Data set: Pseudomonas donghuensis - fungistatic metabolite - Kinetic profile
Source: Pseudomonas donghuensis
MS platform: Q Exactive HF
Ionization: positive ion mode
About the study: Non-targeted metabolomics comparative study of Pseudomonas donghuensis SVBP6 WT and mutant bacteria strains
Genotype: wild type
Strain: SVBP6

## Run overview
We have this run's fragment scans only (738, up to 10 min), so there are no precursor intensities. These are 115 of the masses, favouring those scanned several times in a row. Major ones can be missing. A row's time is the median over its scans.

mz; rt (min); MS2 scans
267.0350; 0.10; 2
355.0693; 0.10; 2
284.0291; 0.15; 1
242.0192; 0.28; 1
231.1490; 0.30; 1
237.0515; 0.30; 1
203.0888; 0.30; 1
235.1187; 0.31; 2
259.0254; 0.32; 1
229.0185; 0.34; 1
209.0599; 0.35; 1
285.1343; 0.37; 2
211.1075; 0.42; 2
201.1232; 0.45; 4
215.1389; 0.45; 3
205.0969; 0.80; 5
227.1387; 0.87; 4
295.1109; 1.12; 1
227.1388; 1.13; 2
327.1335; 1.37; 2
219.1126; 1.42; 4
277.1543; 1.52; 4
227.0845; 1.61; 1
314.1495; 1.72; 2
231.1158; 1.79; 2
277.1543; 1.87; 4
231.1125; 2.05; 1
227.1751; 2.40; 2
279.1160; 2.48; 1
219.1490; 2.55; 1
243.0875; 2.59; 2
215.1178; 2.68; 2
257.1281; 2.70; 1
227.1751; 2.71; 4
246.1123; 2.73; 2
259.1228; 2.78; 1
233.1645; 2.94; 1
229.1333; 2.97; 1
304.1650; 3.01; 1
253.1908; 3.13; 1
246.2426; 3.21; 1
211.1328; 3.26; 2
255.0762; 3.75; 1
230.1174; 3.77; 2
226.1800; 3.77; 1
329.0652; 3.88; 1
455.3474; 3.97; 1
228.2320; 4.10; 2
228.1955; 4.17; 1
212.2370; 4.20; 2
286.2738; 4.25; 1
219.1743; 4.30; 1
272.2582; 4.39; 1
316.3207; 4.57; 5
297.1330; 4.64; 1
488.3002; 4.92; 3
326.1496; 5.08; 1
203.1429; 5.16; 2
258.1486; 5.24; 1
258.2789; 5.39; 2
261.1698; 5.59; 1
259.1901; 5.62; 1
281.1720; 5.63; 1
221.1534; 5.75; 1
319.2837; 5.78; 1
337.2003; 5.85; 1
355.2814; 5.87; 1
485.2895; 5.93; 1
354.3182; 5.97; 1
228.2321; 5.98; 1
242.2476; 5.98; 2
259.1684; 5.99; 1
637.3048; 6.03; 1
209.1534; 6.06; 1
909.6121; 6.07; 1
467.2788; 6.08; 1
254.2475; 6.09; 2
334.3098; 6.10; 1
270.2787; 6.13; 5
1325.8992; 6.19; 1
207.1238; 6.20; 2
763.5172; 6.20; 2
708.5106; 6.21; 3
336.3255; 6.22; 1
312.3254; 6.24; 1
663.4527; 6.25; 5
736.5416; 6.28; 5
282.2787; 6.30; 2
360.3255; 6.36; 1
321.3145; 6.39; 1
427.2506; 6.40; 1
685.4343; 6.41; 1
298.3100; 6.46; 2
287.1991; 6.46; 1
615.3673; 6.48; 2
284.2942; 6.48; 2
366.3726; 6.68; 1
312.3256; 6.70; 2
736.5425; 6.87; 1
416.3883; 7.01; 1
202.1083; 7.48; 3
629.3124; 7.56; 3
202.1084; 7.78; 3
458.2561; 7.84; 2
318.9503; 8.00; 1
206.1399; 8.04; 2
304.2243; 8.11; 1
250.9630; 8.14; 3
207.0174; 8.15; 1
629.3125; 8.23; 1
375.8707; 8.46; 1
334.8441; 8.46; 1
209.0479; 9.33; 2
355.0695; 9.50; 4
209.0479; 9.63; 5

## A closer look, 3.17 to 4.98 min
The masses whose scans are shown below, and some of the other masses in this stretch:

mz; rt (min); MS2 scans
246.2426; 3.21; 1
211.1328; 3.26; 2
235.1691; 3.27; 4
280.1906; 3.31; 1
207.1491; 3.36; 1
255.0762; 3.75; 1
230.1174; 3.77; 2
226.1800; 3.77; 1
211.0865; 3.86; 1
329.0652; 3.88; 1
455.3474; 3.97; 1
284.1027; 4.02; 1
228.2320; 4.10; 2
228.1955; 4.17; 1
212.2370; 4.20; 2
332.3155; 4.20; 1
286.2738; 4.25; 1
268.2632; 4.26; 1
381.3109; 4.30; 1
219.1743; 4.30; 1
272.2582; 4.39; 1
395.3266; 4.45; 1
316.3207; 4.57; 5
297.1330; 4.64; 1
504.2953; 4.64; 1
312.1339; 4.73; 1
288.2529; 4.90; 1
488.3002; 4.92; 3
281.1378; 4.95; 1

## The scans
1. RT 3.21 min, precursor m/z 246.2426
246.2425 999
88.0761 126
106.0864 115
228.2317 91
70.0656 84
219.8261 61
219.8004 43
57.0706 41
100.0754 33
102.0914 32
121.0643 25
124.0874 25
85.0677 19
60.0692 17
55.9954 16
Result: Composition C14H32NO2+; not identified further. Estimated probability 1.00.

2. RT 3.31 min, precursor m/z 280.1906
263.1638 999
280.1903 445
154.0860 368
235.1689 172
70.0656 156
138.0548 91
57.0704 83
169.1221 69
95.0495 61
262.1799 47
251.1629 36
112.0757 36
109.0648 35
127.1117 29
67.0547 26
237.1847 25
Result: Composition C16H26NO3+; not identified further. Estimated probability 1.00.

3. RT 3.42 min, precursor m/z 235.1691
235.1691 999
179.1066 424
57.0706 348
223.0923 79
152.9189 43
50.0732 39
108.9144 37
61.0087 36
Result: Ion C15H23O2+, likely [M+H]+ of C15H22O2; structure open. Estimated probability 0.96.
Possible structures for C15H22O2 [M+H]+ (probability):
3,5-Ditert-butyl-4-hydroxybenzaldehyde, CC(C)(C)c1cc(C=O)cc(C(C)(C)C)c1O, p=0.41
3,5-Di-tert-butylsalicylaldehyde, CC(C)(C)c1cc(C=O)c(O)c(C(C)(C)C)c1, p=0.07
not listed, p=0.52

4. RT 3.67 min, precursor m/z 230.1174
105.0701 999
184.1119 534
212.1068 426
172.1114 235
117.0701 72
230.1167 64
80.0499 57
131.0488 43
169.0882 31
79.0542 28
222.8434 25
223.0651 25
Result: Ion C14H16NO2+, likely [M+H]+ of C14H15NO2; structure open. Estimated probability 0.99.

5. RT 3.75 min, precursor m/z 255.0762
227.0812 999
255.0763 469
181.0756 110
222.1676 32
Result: Ion C14H11N2O3+, likely [M+H]+ of C14H10N2O3; structure open. Estimated probability 0.77.

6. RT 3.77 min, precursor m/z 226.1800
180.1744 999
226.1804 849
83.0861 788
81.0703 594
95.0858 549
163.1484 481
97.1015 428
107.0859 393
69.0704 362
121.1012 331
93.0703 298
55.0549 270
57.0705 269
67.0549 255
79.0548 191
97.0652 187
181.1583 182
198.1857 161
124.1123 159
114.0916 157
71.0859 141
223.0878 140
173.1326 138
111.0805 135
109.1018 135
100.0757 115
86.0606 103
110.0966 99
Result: Composition C13H24NO2+; not identified further. Estimated probability 1.00.
Possible structures (probability):
13-amino-13-oxotridecanoic acid, NC(=O)CCCCCCCCCCCC(=O)O as [M+H-H2O]+ (in silico), p=0.09
azacyclotetradecane-2,14-dione, O=C1CCCCCCCCCCCC(=O)N1 as [M+H]+, p=0.03
12-(methylamino)-12-oxododecanoic acid, CNC(=O)CCCCCCCCCCC(=O)O as [M+H-H2O]+, p=0.03
not listed, p=0.85

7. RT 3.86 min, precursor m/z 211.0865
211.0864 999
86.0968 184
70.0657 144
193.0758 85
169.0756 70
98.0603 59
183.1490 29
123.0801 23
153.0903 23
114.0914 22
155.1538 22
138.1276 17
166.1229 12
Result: Neutral losses: H2O to 193.0758, C2H2O to 169.0756. Composition C13H11N2O+; not identified further.

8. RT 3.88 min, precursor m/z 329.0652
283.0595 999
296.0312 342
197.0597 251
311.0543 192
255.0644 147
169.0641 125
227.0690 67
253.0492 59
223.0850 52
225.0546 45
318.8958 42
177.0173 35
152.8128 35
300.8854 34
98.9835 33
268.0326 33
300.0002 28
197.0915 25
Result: Ion C17H13O7+, likely [M+H]+ of C17H12O7; structure open. Estimated probability 0.95.

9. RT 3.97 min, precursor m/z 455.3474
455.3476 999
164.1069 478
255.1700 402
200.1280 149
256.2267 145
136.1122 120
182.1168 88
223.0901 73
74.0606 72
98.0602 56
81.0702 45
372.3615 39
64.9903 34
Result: Composition C25H47N2O5+; not identified further. Estimated probability 0.98.

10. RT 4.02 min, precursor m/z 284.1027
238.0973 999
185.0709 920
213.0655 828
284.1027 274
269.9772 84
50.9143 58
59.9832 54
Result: Ion C15H14N3O3+, likely [M+H]+ of C15H13N3O3; structure open. Estimated probability 1.00.
Possible structures for C15H13N3O3 [M+H]+ (probability):
2-(9H-pyrido[3,4-b]indole-3-carbonylamino)propanoic acid, CC(NC(=O)c1cc2c(cn1)[nH]c1ccccc12)C(=O)O, p=0.29
CC(NC(=O)c1nccc2c1[nH]c1ccccc12)C(=O)O (in silico), p=0.15
not listed, p=0.56

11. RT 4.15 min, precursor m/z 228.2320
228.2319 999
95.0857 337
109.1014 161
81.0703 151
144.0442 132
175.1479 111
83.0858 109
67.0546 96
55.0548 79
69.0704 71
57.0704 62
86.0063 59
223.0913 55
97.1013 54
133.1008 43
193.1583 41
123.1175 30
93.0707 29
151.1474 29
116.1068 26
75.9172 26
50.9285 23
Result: Composition C14H30NO+; not identified further. Estimated probability 1.00.

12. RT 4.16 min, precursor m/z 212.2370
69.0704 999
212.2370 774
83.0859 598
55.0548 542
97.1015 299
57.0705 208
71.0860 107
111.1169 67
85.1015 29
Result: Composition C14H30N+; not identified further. Estimated probability 1.00.

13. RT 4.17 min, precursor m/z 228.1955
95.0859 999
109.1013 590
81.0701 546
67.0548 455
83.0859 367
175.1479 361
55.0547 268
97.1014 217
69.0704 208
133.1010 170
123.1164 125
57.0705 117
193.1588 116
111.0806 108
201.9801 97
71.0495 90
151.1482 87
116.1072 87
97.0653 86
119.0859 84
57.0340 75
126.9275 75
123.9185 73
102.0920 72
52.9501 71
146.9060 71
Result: Composition C13H26NO2+; not identified further. Estimated probability 1.00.

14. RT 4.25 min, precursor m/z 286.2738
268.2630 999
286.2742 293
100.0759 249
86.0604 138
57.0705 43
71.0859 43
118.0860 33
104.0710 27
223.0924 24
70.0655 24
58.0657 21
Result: Ion C17H36NO2+, likely [M+H]+ of C17H35NO2; structure open. Estimated probability 0.90.

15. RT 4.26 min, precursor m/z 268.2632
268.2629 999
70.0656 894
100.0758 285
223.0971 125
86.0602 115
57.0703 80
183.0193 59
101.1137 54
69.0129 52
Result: Elutes with scan 14, and the two masses fit one molecule, C17H35NO2, as [M+H]+ there and [M+H-H2O]+ here. That would make the ion C17H34NO+.

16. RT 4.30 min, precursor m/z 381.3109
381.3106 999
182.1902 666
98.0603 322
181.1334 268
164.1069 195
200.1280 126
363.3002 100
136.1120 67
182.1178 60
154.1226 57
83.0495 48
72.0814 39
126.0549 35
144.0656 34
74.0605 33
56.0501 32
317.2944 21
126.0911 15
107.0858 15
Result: Ion C22H41N2O3+, likely [M+H]+ of C22H40N2O3; structure open. Estimated probability 0.87.
Possible structures for C22H40N2O3 [M+H]+ (probability):
CC1(C)CC2(CC(C)(C)N1O)OC1(CCCCCCCCCCC1)NC2=O, p=0.29
CC1(C)CC2(CC(C)(CO)N1)OC1(CCCCCCCCCCC1)NC2=O (in silico), p=0.04
not listed, p=0.67

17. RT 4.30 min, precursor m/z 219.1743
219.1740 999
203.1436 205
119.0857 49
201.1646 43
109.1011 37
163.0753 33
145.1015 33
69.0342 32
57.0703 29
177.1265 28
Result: Composition C15H23O+; not identified further. Estimated probability 1.00.

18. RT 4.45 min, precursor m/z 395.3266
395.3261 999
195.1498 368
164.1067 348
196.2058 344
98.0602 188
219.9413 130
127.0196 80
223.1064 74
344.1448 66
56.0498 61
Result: Ion formula probably C23H43N2O3+. Estimated probability 0.53.

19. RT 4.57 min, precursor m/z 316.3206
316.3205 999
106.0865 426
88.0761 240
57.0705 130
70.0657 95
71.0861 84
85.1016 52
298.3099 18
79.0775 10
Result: Composition C19H42NO2+; not identified further. Estimated probability 1.00.

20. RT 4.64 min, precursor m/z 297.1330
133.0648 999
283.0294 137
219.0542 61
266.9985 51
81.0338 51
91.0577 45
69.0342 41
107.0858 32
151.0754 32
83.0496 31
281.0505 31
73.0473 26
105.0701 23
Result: Ion C15H21O6+, likely [M+H]+ of C15H20O6; structure open. Estimated probability 0.93. Class: Benzene and substituted derivatives.

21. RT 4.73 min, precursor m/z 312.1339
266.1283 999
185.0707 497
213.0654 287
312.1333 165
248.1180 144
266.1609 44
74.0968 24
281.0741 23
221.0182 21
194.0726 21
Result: Ion C17H18N3O3+, likely [M+H]+ of C17H17N3O3; structure open. Estimated probability 1.00.
Possible structures for C17H17N3O3 [M+H]+ (probability):
CC(C)C(NC(=O)c1cc2c(cn1)[nH]c1ccccc12)C(=O)O, p=0.31
CC(C)C(NC(=O)c1nccc2c1[nH]c1ccccc12)C(=O)O (in silico), p=0.09
not listed, p=0.60

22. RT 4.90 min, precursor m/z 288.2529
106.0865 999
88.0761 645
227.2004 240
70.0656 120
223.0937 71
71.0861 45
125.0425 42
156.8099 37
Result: [M+H]+ of C16H33NO3: Lauryl diethanolamide, CCCCCCCCCCCC(=O)N(CCO)CCO, or an isomer much like it. Estimated probability 0.99. Class: Fatty Acyls.
Possible structures for C16H33NO3 [M+H]+ (probability):
Lauryl diethanolamide, CCCCCCCCCCCC(=O)N(CCO)CCO, p=0.16
not listed, p=0.84

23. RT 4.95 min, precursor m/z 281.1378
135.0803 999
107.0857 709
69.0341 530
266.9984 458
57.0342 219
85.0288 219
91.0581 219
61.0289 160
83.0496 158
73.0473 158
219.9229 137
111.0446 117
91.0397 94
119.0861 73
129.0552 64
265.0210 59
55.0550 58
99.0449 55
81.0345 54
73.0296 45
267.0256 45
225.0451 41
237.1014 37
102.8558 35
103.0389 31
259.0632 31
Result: Composition C15H21O5+; not identified further. Estimated probability 0.99.
Possible structures (probability):
Cc1ccc(C2OC(CO)C(O)C(C(O)CO)O2)cc1C as [M+H-H2O]+, p=0.08
Cc1ccc(C2OCC3OCC(O)C(O)C3O2)cc1C as [M+H]+ (in silico), p=0.04
not listed, p=0.88

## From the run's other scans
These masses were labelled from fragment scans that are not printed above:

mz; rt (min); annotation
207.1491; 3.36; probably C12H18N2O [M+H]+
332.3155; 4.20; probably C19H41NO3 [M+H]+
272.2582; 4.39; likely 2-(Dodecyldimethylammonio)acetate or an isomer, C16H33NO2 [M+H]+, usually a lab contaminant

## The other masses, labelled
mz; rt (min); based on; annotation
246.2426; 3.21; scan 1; C14H32NO2+
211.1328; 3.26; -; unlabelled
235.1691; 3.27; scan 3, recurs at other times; probably C15H22O2 [M+H]+ (perhaps background, or a peak's tail)
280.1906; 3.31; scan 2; C16H26NO3+
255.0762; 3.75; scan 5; probably C14H10N2O3 [M+H]+
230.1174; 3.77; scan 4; probably C14H15NO2 [M+H]+
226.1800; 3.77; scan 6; C13H24NO2+
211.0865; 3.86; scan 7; probably C13H11N2O+
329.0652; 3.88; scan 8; probably C17H12O7 [M+H]+
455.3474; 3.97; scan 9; C25H47N2O5+
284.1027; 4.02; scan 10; probably C15H13N3O3 [M+H]+
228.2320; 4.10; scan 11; C14H30NO+
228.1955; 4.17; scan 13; C13H26NO2+
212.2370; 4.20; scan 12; C14H30N+
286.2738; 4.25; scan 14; probably C17H35NO2 [M+H]+
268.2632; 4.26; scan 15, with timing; probably [M+H-H2O]+ of the molecule that gives 286.2738 (C17H35NO2)
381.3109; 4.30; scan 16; probably C22H40N2O3 [M+H]+
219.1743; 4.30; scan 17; C15H23O+
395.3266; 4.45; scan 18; tentatively C23H43N2O3+
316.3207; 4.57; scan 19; C19H42NO2+
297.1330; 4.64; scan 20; probably C15H20O6 [M+H]+
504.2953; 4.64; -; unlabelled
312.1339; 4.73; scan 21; probably C17H17N3O3 [M+H]+
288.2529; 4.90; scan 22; Lauryl diethanolamide or an isomer, C16H33NO3 [M+H]+, usually a lab contaminant
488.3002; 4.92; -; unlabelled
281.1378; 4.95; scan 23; C15H21O5+

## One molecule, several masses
- At 4.25 min, 2 masses probably come from one molecule, C17H35NO2: 286.2738 [M+H]+ and 268.2632 [M+H-H2O]+.